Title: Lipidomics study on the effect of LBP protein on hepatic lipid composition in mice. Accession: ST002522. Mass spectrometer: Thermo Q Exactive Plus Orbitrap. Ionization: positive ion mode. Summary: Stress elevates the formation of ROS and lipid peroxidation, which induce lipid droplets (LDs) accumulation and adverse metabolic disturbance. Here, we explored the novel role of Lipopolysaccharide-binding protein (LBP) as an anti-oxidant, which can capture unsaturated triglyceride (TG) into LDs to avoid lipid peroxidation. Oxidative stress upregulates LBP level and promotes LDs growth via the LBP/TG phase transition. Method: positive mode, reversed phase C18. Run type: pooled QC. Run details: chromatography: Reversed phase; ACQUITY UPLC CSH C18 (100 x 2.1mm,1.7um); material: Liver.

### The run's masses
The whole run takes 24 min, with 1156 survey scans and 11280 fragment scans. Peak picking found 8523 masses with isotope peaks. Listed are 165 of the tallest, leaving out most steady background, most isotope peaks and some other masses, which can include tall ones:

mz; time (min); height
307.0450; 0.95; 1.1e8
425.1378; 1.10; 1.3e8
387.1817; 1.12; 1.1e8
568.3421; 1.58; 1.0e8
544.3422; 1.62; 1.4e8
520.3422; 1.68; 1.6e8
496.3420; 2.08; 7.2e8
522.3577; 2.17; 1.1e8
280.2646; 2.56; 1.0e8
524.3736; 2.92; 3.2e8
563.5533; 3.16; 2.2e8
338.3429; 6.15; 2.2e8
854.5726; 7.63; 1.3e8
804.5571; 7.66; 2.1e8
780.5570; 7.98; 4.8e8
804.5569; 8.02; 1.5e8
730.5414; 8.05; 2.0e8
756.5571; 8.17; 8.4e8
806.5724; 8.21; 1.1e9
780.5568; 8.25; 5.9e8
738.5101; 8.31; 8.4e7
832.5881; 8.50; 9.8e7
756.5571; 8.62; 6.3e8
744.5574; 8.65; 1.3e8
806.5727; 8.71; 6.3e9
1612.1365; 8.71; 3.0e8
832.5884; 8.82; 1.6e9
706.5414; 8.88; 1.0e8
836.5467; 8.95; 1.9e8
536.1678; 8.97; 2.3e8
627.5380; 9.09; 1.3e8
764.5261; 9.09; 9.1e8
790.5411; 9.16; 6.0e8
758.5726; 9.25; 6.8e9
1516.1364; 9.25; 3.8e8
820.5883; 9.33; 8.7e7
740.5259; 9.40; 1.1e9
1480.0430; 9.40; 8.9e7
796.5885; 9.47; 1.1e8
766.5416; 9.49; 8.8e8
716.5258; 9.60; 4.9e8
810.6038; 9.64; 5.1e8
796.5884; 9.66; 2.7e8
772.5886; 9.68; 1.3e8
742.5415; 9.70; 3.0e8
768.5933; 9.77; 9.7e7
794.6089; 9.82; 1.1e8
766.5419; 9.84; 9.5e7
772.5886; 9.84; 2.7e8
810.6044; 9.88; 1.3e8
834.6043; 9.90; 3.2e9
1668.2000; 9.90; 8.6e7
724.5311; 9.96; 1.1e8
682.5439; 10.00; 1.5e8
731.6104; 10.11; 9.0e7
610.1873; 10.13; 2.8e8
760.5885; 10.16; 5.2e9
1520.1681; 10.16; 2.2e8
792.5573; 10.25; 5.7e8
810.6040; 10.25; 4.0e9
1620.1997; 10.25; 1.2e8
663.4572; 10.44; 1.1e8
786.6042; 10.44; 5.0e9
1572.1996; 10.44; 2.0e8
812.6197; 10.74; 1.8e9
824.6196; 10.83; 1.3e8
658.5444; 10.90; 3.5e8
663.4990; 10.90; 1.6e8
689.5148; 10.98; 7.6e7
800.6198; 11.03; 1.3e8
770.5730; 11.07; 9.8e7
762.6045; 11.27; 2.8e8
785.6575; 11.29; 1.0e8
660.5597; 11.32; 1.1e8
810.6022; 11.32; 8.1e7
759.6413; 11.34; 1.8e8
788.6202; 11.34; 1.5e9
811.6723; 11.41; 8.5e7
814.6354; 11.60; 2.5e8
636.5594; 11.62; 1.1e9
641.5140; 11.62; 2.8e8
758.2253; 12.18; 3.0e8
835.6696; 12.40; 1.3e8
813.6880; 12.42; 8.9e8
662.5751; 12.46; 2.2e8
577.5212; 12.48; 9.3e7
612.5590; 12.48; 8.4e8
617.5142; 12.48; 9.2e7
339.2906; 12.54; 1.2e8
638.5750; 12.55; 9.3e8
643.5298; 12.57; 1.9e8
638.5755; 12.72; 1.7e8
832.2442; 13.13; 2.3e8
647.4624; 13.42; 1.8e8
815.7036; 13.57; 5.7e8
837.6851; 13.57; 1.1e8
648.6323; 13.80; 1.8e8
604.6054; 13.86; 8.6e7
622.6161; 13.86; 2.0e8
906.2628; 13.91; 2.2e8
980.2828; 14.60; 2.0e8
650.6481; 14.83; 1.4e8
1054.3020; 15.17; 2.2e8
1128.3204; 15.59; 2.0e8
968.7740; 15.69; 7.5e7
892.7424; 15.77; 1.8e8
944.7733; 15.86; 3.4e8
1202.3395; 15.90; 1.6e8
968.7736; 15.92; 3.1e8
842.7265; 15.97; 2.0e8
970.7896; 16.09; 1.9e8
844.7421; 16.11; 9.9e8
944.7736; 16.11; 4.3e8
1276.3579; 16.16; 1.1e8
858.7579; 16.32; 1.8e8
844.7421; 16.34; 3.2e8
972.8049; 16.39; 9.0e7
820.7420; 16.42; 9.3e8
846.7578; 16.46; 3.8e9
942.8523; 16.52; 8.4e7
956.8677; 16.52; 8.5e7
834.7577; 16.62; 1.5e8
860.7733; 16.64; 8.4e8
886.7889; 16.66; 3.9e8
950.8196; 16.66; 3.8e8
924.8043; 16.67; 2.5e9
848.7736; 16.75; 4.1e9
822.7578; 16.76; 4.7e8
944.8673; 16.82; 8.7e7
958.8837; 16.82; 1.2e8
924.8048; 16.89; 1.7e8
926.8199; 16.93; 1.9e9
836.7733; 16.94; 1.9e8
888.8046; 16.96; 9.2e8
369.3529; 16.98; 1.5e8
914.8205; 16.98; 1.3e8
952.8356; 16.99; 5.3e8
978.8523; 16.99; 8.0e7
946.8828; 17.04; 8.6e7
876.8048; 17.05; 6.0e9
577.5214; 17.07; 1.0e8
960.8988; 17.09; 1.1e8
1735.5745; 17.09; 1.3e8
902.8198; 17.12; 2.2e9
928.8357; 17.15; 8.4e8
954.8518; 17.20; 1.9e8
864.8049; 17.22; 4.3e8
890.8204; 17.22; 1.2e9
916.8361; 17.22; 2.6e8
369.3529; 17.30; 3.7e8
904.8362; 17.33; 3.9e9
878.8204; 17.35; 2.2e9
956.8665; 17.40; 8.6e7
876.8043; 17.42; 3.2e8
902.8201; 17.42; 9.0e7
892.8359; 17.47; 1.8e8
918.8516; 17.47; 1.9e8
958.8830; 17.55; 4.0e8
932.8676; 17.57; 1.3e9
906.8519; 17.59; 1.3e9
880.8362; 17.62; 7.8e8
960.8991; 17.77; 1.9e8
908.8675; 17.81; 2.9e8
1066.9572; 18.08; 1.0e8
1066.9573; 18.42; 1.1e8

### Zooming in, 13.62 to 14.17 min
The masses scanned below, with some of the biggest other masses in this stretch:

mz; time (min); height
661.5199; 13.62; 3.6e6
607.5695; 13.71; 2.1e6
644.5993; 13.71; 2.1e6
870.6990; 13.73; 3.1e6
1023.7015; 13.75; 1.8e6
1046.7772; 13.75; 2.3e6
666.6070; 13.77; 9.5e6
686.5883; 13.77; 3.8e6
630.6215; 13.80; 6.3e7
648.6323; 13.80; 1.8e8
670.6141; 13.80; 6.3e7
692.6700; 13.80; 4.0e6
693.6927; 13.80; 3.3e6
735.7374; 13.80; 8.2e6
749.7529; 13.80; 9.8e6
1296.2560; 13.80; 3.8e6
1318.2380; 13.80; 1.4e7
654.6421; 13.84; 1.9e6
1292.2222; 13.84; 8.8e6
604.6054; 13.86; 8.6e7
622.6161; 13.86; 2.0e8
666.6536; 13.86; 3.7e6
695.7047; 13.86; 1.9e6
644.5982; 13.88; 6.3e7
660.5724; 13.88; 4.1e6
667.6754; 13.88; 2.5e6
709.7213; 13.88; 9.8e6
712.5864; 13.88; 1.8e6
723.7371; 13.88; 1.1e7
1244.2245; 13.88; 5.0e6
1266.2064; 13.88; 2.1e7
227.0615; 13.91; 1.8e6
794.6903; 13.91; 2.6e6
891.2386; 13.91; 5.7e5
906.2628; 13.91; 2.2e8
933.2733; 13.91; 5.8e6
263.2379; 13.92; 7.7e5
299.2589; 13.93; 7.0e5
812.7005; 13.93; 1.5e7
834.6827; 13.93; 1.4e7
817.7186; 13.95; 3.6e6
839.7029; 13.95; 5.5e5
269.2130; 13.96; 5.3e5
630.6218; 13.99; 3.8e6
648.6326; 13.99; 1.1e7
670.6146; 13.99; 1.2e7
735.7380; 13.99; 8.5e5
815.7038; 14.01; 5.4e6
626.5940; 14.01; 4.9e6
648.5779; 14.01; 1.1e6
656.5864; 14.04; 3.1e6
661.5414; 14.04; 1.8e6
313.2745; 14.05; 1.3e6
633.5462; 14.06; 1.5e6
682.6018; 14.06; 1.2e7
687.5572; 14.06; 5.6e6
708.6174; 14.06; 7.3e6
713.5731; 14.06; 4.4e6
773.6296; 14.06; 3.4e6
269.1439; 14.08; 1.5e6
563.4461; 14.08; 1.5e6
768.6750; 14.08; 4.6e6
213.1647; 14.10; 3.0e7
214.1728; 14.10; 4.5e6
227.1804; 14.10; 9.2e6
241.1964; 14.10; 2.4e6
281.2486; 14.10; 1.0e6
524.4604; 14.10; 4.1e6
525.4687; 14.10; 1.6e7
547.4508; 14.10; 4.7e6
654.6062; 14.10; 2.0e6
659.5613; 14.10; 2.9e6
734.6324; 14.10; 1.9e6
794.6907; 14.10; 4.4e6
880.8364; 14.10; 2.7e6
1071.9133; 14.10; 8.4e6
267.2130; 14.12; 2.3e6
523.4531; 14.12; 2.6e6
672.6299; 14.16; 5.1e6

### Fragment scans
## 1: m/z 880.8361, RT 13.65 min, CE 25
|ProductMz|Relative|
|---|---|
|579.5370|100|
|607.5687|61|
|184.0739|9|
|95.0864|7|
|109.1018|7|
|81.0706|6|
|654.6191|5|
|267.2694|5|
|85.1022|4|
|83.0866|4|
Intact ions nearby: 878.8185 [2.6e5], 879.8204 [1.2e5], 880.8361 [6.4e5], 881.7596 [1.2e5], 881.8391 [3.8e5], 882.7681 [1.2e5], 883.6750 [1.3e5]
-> Fragment formulas: 607.5687 C39H75O4+, 109.1018 C8H13+, 95.0864 C7H11+. Level 3: TG 52:0 | C55H106O6 | [M+NH4]+.

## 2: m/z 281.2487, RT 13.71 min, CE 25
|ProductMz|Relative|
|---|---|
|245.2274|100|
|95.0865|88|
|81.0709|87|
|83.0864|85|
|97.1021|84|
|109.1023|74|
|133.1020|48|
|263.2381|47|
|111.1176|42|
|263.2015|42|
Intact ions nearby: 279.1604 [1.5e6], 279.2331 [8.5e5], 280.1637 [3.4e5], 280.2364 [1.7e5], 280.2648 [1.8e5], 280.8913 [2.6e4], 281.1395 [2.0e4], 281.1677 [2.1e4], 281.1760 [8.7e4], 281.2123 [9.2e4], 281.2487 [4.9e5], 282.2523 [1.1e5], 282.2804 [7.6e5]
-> Fragment formulas: 245.2274 C18H29+, 95.0865 C7H11+, 81.0709 C6H9+. Composition C18H33O2+; not identified further. Class: Fatty Acyls.

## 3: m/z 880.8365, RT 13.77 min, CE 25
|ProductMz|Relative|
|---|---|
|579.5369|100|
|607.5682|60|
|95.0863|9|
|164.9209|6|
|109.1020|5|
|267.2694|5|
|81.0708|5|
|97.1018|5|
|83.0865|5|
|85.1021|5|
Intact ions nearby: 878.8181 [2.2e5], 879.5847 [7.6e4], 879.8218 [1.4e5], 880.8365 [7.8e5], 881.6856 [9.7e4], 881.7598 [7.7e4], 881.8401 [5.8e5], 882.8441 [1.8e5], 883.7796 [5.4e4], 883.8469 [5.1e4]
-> Assigned ions: 267.2694 C18H35O+, 109.1020 C8H13+, 97.1018 C7H13+, 95.0863 C7H11+, 83.0865 C6H11+, 81.0708 C6H9+. Lipid: TG 52:0 (C55H106O6, [M+NH4]+).

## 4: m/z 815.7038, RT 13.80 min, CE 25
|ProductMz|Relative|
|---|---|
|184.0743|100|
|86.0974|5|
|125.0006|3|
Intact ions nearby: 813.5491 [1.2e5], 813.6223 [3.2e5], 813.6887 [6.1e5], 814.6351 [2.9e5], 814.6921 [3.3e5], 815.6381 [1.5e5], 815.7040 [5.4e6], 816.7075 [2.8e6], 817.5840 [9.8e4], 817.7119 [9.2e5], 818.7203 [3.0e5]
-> Assigned product ions: 184.0743 C5H15NO4P+, 86.0974 C5H12N+. Lipid SM 42:1;O2 (C47H95N2O6P, [M+H]+); chains and positions are not fixed.

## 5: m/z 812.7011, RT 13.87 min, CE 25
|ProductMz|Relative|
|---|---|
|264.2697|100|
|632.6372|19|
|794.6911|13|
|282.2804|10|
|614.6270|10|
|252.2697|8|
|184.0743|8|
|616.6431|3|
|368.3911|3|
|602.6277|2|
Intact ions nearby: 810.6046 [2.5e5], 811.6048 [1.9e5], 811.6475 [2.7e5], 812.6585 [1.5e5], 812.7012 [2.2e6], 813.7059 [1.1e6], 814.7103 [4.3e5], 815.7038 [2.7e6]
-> [M+H]+ of HexCer 18:1;O2/24:0, C48H93NO8 (rule-based lipid annotation).

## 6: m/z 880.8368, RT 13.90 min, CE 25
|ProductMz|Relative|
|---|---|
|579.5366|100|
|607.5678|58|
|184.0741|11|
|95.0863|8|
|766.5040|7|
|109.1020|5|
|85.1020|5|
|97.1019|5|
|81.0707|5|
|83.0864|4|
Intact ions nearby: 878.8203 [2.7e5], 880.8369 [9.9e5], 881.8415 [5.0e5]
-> Assigned product ions: 109.1020 C8H13+, 97.1019 C7H13+, 95.0863 C7H11+, 85.1020 C6H13+, 83.0864 C6H11+, 81.0707 C6H9+. [M+NH4]+ of TG 52:0, C55H106O6 (rule-based lipid annotation).

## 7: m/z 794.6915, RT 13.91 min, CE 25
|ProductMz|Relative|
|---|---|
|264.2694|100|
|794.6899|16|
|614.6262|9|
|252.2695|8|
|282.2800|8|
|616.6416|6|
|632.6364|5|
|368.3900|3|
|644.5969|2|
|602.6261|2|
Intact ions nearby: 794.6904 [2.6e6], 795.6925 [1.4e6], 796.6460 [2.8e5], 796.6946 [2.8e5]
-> Elutes with scan 5, and together they fit one molecule, C48H93NO8, as [M+H]+ there and [M+H-H2O]+ here. That would make the ion C48H92NO7+.

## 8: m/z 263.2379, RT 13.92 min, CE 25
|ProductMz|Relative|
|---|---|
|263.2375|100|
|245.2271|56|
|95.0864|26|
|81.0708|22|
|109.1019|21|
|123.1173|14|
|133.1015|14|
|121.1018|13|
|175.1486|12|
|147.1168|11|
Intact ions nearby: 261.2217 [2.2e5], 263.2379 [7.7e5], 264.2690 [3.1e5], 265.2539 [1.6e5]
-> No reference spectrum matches. No confident formula. Precursor loses H2O to 245.2271. Small ions: 123.1173 C9H15+, 109.1019 C8H13+, 95.0864 C7H11+, 81.0708 C6H9+.

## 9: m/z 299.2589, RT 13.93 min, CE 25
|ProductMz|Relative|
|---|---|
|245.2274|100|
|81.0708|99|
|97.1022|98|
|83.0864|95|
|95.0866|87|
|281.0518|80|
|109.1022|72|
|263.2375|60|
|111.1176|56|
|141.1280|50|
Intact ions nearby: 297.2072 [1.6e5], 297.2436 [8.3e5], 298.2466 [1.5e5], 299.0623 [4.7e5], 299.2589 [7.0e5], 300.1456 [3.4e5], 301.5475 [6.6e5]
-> Fragment formulas: 245.2274 C18H29+, 97.1022 C7H13+, 81.0708 C6H9+. C18H35O3+; most likely C18H34O3 as [M+H]+. No structure assigned.
Chance of each structure for C18H34O3 [M+H]+:
  FA 18:1+1O, CCCCCCCCC1OC1CCCCCCCC(=O)O: 11%
  10-Oxooctadecanoic acid, CCCCCCCCC(=O)CCCCCCCCC(=O)O: 5%
  12-Oxooctadecanoic acid, CCCCCCC(=O)CCCCCCCCCCC(=O)O: 4%
  none of these: 80%

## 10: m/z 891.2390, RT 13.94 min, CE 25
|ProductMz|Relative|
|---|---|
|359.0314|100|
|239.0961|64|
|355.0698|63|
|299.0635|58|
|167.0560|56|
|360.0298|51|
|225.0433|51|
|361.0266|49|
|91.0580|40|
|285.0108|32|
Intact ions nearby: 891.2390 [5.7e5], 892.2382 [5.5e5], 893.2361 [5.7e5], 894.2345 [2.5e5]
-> Likely siloxane background ion.

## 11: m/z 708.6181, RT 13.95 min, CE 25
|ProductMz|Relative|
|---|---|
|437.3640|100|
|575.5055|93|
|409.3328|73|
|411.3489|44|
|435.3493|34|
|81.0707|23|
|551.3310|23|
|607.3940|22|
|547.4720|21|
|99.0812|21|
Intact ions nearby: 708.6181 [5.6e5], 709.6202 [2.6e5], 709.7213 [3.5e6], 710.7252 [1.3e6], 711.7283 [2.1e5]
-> Assigned product ions: 435.3493 C27H47O4+, 411.3489 C25H47O4+. Level 3: TG 40:2 | C43H78O6 | [M+NH4]+.

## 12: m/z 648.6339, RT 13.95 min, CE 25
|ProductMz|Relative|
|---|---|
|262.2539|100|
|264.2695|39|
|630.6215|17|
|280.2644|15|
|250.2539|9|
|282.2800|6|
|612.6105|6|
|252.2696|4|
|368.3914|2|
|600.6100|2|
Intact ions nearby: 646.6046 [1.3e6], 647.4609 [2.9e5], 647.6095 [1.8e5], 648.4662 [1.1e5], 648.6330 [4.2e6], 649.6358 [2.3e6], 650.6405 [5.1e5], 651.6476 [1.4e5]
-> Assigned product ions: 630.6215 C42H80NO2+, 612.6105 C42H78NO+. [M+H]+ of Cer 42:2;O2, C42H81NO3 (rule-based lipid annotation).

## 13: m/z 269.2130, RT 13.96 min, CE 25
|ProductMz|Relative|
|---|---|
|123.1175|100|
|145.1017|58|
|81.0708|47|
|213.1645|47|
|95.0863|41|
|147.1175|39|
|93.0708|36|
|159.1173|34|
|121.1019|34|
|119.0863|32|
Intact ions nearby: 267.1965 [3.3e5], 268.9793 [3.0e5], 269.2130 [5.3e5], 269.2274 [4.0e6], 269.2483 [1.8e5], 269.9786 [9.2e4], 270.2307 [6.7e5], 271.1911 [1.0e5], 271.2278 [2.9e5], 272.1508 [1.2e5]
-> Assigned product ions: 145.1017 C11H13+, 123.1175 C9H15+, 95.0863 C7H11+, 81.0708 C6H9+. Best ion formula, uncertain: C16H29O3+. The spectrum may be mixed.

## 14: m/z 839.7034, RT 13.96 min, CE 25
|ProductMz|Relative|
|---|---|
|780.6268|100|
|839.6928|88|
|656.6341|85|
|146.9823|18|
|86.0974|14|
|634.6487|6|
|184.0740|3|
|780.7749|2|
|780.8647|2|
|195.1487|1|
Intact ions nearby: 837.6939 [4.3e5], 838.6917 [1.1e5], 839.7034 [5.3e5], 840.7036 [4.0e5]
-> Best ion formula, uncertain: C47H97N2NaO6P+.

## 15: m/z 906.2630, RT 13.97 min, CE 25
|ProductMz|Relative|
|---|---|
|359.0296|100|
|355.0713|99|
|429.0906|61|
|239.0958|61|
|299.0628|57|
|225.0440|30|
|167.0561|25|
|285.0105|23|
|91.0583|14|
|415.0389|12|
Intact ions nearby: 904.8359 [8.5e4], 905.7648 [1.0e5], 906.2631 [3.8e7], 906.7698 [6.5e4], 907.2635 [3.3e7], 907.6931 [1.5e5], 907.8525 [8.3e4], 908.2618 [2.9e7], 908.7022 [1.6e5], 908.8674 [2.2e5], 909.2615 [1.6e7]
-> Likely siloxane background ion.

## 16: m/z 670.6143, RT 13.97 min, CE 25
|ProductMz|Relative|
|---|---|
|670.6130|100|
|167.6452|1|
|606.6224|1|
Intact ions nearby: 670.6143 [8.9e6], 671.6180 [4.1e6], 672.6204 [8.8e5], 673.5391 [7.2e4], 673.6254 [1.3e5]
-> Comes out with scan 12, and together they fit one molecule, C42H81NO3, as [M+H]+ there and [M+Na]+ here. So this ion is probably C42H81NNaO3+.

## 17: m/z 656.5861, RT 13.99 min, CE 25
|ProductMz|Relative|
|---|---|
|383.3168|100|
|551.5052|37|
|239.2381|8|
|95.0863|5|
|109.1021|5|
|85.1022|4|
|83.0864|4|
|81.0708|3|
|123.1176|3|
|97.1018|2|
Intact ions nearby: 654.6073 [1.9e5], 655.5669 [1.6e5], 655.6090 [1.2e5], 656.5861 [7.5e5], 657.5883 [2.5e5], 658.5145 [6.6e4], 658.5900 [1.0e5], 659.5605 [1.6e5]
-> Fragments: 239.2381 C16H31O+, 109.1021 C8H13+, 95.0863 C7H11+. Composition C39H78NO6+; not identified further.

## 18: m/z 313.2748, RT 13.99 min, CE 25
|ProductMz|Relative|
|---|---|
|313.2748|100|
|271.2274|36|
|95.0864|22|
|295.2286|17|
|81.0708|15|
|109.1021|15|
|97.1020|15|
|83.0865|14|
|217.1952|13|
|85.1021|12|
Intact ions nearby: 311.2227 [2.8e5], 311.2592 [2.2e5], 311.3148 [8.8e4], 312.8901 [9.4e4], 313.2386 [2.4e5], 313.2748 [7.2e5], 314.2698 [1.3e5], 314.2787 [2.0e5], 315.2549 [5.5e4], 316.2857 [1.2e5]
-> Composition C19H37O3+; not identified further. May be an in-source fragment.

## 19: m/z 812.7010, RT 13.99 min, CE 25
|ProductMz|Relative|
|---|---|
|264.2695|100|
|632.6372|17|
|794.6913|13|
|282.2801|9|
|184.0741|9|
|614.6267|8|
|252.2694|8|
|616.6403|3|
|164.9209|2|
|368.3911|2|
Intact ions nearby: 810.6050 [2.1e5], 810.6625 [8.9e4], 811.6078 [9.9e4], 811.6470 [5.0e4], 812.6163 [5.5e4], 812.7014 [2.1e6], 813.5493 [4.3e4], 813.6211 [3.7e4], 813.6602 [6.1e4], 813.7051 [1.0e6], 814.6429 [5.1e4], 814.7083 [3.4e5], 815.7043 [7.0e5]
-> Fragments: 794.6913 C48H92NO7+, 632.6372 C42H82NO2+, 614.6267 C42H80NO+. hexosylceramide; HexCer 18:1;O2/24:0; C48H93NO8; [M+H]+.

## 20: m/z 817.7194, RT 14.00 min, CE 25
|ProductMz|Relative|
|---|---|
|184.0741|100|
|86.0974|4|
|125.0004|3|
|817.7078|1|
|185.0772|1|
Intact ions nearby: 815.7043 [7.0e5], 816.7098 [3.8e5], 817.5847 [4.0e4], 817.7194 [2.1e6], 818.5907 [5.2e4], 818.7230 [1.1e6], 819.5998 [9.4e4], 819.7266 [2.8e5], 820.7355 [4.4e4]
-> Assigned product ions: 184.0741 C5H15NO4P+, 86.0974 C5H12N+. C47H98N2O6P+; most likely C47H97N2O6P as [M+H]+. No structure assigned. Class: Sphingolipids.

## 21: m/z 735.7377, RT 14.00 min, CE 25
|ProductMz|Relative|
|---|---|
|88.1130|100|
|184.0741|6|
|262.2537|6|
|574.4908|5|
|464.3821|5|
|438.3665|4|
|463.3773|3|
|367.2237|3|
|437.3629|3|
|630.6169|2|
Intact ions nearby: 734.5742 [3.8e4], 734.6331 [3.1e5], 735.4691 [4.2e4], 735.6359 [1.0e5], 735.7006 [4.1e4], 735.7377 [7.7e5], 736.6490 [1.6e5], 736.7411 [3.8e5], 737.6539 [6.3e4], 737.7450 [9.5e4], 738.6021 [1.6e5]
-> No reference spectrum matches. Candidate ion formulas, none certain: C47H95N2O3+, score 0.54. The first would be C47H94N2O3 as [M+H]+. Small ions: 88.1130 C5H14N+.

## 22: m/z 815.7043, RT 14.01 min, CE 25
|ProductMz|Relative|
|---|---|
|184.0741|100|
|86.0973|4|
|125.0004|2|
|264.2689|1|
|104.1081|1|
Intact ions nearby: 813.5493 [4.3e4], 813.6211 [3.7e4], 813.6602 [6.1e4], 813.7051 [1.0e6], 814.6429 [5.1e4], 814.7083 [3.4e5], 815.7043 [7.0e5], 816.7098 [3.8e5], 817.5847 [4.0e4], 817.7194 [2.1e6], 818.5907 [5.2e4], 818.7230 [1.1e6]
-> Assigned ions: 184.0741 C5H15NO4P+, 86.0973 C5H12N+. SM 42:1;O2, C47H95N2O6P, [M+H]+; sphingomyelin by its class-specific fragments.

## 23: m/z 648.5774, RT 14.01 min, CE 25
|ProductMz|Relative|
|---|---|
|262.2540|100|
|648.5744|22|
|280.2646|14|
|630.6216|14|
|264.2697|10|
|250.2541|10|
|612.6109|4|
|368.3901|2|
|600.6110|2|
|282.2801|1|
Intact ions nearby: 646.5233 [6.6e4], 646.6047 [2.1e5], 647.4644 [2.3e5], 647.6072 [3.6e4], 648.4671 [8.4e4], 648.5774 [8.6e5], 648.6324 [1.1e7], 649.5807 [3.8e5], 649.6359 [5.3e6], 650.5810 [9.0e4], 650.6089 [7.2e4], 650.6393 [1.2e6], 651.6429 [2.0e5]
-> Best ion formula, uncertain: C39H79NNaO2S+. This ion alone may not settle the call. The spectrum may be mixed.

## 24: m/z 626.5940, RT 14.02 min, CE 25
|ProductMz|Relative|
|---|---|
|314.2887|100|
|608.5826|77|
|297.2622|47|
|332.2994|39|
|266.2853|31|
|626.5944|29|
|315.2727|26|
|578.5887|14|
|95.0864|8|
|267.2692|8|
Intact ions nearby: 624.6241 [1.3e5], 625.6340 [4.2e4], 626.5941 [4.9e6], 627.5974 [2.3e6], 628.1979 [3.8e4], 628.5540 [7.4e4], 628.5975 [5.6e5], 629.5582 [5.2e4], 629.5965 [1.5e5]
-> C39H80NO2S+; most likely C39H79NO2S as [M+H]+. No structure assigned.

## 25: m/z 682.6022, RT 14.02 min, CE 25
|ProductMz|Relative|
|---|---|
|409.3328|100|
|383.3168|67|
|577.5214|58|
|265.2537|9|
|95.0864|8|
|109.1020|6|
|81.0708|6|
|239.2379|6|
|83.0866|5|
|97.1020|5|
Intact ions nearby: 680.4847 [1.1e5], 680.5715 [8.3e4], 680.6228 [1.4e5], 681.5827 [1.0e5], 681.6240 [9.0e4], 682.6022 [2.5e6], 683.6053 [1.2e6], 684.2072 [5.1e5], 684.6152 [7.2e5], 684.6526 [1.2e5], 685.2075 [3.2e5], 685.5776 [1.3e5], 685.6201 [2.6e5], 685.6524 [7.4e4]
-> Fragment formulas: 265.2537 C18H33O+, 109.1020 C8H13+, 97.1020 C7H13+, 95.0864 C7H11+, 83.0866 C6H11+, 81.0708 C6H9+. Composition C41H80NO6+; not identified further.

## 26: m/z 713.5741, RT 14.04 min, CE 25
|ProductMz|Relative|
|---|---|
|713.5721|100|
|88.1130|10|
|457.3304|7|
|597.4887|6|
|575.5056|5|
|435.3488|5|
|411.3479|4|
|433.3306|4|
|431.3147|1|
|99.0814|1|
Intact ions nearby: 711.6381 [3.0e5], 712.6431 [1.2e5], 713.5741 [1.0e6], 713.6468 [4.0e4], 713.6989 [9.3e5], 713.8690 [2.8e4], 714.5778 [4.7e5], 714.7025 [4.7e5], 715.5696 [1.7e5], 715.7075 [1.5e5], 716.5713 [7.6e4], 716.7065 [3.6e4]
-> Appears at about the same time as scan 11, and together they fit one molecule, C43H78O6, as [M+NH4]+ there and [M+Na]+ here. The ion is then C43H78NaO6+.

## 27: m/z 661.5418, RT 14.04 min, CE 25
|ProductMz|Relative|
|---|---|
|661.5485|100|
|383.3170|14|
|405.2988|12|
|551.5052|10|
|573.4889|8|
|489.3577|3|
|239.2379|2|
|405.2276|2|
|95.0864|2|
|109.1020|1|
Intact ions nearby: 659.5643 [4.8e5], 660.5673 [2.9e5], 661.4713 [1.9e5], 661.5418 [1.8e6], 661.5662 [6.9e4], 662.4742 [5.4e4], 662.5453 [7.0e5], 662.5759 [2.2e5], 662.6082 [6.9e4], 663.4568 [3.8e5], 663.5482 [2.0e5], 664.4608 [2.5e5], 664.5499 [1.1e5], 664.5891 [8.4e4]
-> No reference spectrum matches. No confident formula. Small ions: 109.1020 C8H13+, 95.0864 C7H11+.

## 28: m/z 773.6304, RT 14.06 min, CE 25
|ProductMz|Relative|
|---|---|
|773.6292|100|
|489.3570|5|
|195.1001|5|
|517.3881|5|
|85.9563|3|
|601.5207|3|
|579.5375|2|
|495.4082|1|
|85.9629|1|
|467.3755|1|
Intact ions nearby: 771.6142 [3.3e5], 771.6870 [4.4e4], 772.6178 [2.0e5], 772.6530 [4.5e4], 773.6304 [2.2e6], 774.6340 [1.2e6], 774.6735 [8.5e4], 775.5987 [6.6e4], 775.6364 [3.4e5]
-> Peaks explained: 601.5207 C37H70NaO4+, 495.4082 C30H55O5+, 195.1001 C9H16NaO3+. Best ion formula, uncertain: C46H86NaO7+.

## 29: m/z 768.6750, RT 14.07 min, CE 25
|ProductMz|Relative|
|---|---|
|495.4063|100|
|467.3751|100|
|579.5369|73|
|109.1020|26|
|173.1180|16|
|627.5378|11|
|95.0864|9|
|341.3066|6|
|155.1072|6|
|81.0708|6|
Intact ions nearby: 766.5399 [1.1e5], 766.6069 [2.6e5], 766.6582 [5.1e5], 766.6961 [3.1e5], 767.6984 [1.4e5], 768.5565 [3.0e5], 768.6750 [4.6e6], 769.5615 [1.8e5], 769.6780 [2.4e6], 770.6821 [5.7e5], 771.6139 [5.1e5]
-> Assigned ions: 467.3751 C28H51O5+, 341.3066 C21H41O3+, 173.1180 C9H17O3+, 155.1072 C9H15O2+, 109.1020 C8H13+, 95.0864 C7H11+. Composition C46H90NO7+; not identified further.

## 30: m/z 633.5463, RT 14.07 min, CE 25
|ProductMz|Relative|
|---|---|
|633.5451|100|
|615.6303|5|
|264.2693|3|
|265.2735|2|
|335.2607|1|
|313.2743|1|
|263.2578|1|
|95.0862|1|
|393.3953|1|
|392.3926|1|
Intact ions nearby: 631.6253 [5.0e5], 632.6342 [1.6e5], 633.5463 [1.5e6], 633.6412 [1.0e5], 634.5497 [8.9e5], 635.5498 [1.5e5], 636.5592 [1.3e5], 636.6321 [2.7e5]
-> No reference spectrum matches. No confident formula. Small ions: 95.0862 C7H11+.

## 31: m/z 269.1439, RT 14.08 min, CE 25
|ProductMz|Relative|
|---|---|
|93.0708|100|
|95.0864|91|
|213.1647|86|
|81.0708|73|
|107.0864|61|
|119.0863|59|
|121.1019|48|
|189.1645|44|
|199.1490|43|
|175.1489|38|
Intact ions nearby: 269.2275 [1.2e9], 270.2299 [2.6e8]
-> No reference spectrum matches. No confident formula. Small ions: 119.0863 C9H11+, 107.0864 C8H11+, 95.0864 C7H11+, 93.0708 C7H9+, 81.0708 C6H9+. The spectrum may be mixed.

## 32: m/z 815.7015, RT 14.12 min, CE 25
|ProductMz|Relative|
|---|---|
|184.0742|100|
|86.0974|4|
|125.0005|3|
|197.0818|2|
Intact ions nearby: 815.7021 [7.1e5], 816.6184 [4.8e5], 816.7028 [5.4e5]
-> Assigned product ions: 184.0742 C5H15NO4P+, 86.0974 C5H12N+. Lipid SM 42:1;O2 (C47H95N2O6P, [M+H]+); chains and positions are not fixed.

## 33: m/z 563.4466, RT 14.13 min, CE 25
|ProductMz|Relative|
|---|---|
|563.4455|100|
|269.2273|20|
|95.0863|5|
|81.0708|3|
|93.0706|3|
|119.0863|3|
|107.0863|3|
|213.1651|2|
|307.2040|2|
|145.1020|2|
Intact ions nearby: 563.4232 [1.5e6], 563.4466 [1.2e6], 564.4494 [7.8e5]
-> Best ion formula, uncertain: C36H60NaO3+. This ion alone may not settle the call. The spectrum may be mixed.

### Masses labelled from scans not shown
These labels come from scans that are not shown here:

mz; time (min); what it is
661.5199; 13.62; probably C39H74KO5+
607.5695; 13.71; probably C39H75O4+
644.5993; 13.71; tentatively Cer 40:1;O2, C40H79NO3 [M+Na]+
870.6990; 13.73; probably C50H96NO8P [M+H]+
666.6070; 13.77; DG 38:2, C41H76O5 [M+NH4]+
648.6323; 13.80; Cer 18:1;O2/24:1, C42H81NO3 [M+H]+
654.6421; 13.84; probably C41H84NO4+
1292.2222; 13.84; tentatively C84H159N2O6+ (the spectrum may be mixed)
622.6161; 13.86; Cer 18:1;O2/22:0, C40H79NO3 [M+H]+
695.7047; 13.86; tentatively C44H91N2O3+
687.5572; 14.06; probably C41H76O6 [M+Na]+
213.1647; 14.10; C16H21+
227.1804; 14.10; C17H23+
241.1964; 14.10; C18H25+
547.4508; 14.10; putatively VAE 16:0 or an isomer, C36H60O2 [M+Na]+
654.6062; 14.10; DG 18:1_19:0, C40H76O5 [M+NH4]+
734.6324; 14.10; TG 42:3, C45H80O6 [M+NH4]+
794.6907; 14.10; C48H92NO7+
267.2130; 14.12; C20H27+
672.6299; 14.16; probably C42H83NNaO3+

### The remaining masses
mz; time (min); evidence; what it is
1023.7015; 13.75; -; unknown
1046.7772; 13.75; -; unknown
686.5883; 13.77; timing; probably [M+K]+ of the molecule that gives 648.6323 (Cer 18:1;O2/24:1)
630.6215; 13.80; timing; probably [M+H-H2O]+ of the molecule that gives 648.6323 (Cer 18:1;O2/24:1)
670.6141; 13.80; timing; probably [M+Na]+ of the molecule that gives 648.6323 (Cer 18:1;O2/24:1)
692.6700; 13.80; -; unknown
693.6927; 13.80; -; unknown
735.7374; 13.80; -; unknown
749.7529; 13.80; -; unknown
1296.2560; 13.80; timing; probably [2M+H]+ of the molecule that gives 648.6323 (Cer 18:1;O2/24:1)
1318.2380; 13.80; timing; probably [2M+Na]+ of the molecule that gives 648.6323 (Cer 18:1;O2/24:1)
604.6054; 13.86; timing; probably [M+H-H2O]+ of the molecule that gives 622.6161 (Cer 18:1;O2/22:0)
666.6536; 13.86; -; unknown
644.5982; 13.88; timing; probably [M+Na]+ of the molecule that gives 622.6161 (Cer 18:1;O2/22:0)
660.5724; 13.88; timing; probably [M+K]+ of the molecule that gives 622.6161 (Cer 18:1;O2/22:0)
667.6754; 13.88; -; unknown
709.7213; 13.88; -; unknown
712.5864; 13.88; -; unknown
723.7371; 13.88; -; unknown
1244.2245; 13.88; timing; probably [2M+H]+ of the molecule that gives 622.6161 (Cer 18:1;O2/22:0)
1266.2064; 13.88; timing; probably [2M+Na]+ of the molecule that gives 622.6161 (Cer 18:1;O2/22:0)
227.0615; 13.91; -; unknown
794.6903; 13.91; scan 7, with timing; probably [M+H-H2O]+ of the molecule that gives 812.7005 (HexCer 18:1;O2/24:0)
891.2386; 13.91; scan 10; probably a siloxane background ion
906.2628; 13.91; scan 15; probably a siloxane background ion
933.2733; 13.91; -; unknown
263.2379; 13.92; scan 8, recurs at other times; unknown (perhaps background, or a peak's tail)
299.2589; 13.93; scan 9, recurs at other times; probably C18H34O3 [M+H]+ (perhaps background, or a peak's tail)
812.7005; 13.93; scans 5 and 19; HexCer 18:1;O2/24:0, C48H93NO8 [M+H]+
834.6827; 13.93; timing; probably [M+Na]+ of the molecule that gives 812.7005 (HexCer 18:1;O2/24:0)
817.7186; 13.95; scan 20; probably C47H97N2O6P [M+H]+
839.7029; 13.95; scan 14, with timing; probably [M+Na]+ of the molecule that gives 817.7186 (C47H97N2O6P)
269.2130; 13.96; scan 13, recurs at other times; tentatively C16H29O3+ (the spectrum may be mixed) (perhaps background, or a peak's tail)
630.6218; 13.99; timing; probably [M+H-H2O]+ of the molecule that gives 648.6326 (Cer 42:2;O2)
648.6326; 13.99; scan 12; Cer 42:2;O2, C42H81NO3 [M+H]+
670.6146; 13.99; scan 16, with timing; probably [M+Na]+ of the molecule that gives 648.6326 (Cer 42:2;O2)
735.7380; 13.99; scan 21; unknown
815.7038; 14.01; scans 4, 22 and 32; SM 42:1;O2, C47H95N2O6P [M+H]+
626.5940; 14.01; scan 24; probably C39H79NO2S [M+H]+
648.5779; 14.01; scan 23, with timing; probably [M+Na]+ of the molecule that gives 626.5940 (C39H79NO2S)
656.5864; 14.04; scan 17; probably C39H78NO6+
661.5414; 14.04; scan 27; unknown
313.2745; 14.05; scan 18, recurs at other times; C19H37O3+ (perhaps background, or a peak's tail)
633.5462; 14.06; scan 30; unknown
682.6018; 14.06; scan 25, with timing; probably [M+NH4]+ of the molecule that gives 687.5572 (C41H76O6)
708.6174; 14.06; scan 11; TG 40:2, C43H78O6 [M+NH4]+
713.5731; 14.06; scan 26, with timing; probably [M+Na]+ of the molecule that gives 708.6174 (TG 40:2)
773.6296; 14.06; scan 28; tentatively C46H86NaO7+
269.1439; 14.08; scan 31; unknown
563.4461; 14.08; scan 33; tentatively C36H60NaO3+ (the spectrum may be mixed)
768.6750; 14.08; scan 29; probably C46H90NO7+
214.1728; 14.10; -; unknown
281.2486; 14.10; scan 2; C18H33O2+
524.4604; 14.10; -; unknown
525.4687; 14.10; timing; probably [M+H]+ of the molecule that gives 547.4508 (putatively VAE 16:0 or an isomer)
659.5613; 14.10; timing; probably [M+Na]+ of the molecule that gives 654.6062 (DG 18:1_19:0)
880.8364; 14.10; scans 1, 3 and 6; TG 52:0, C55H106O6 [M+NH4]+
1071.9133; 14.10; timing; probably [2M+Na]+ of the molecule that gives 547.4508 (putatively VAE 16:0 or an isomer)
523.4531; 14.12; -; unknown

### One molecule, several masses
- At 13.80 min, 6 masses probably come from one molecule, Cer 18:1;O2/24:1 (C42H81NO3): 648.6323 [M+H]+, 670.6141 [M+Na]+, 686.5883 [M+K]+, 630.6215 [M+H-H2O]+, 1296.2560 [2M+H]+ and 1318.2380 [2M+Na]+.
- At 13.86 min, 6 masses probably come from one molecule, Cer 18:1;O2/22:0 (C40H79NO3): 622.6161 [M+H]+, 644.5982 [M+Na]+, 660.5724 [M+K]+, 604.6054 [M+H-H2O]+, 1244.2245 [2M+H]+ and 1266.2064 [2M+Na]+.
- At 13.93 min, 3 masses probably come from one molecule, HexCer 18:1;O2/24:0 (C48H93NO8): 812.7005 [M+H]+, 834.6827 [M+Na]+ and 794.6903 [M+H-H2O]+.
- At 13.95 min, 2 masses probably come from one molecule, C47H97N2O6P: 817.7186 [M+H]+ and 839.7029 [M+Na]+.
- At 13.99 min, 3 masses probably come from one molecule, Cer 42:2;O2 (C42H81NO3): 648.6326 [M+H]+, 670.6146 [M+Na]+ and 630.6218 [M+H-H2O]+.
- At 14.01 min, 2 masses probably come from one molecule, C39H79NO2S: 626.5940 [M+H]+ and 648.5779 [M+Na]+.
- At 14.06 min, 2 masses probably come from one molecule, TG 40:2 (C43H78O6): 708.6174 [M+NH4]+ and 713.5731 [M+Na]+.
- At 14.06 min, 2 masses probably come from one molecule, C41H76O6: 687.5572 [M+Na]+ and 682.6018 [M+NH4]+.
- At 14.10 min, 3 masses probably come from one molecule, putatively VAE 16:0 or an isomer (C36H60O2): 547.4508 [M+Na]+, 525.4687 [M+H]+ and 1071.9133 [2M+Na]+.
- At 14.10 min, 2 masses probably come from one molecule, DG 18:1_19:0 (C40H76O5): 654.6062 [M+NH4]+ and 659.5613 [M+Na]+.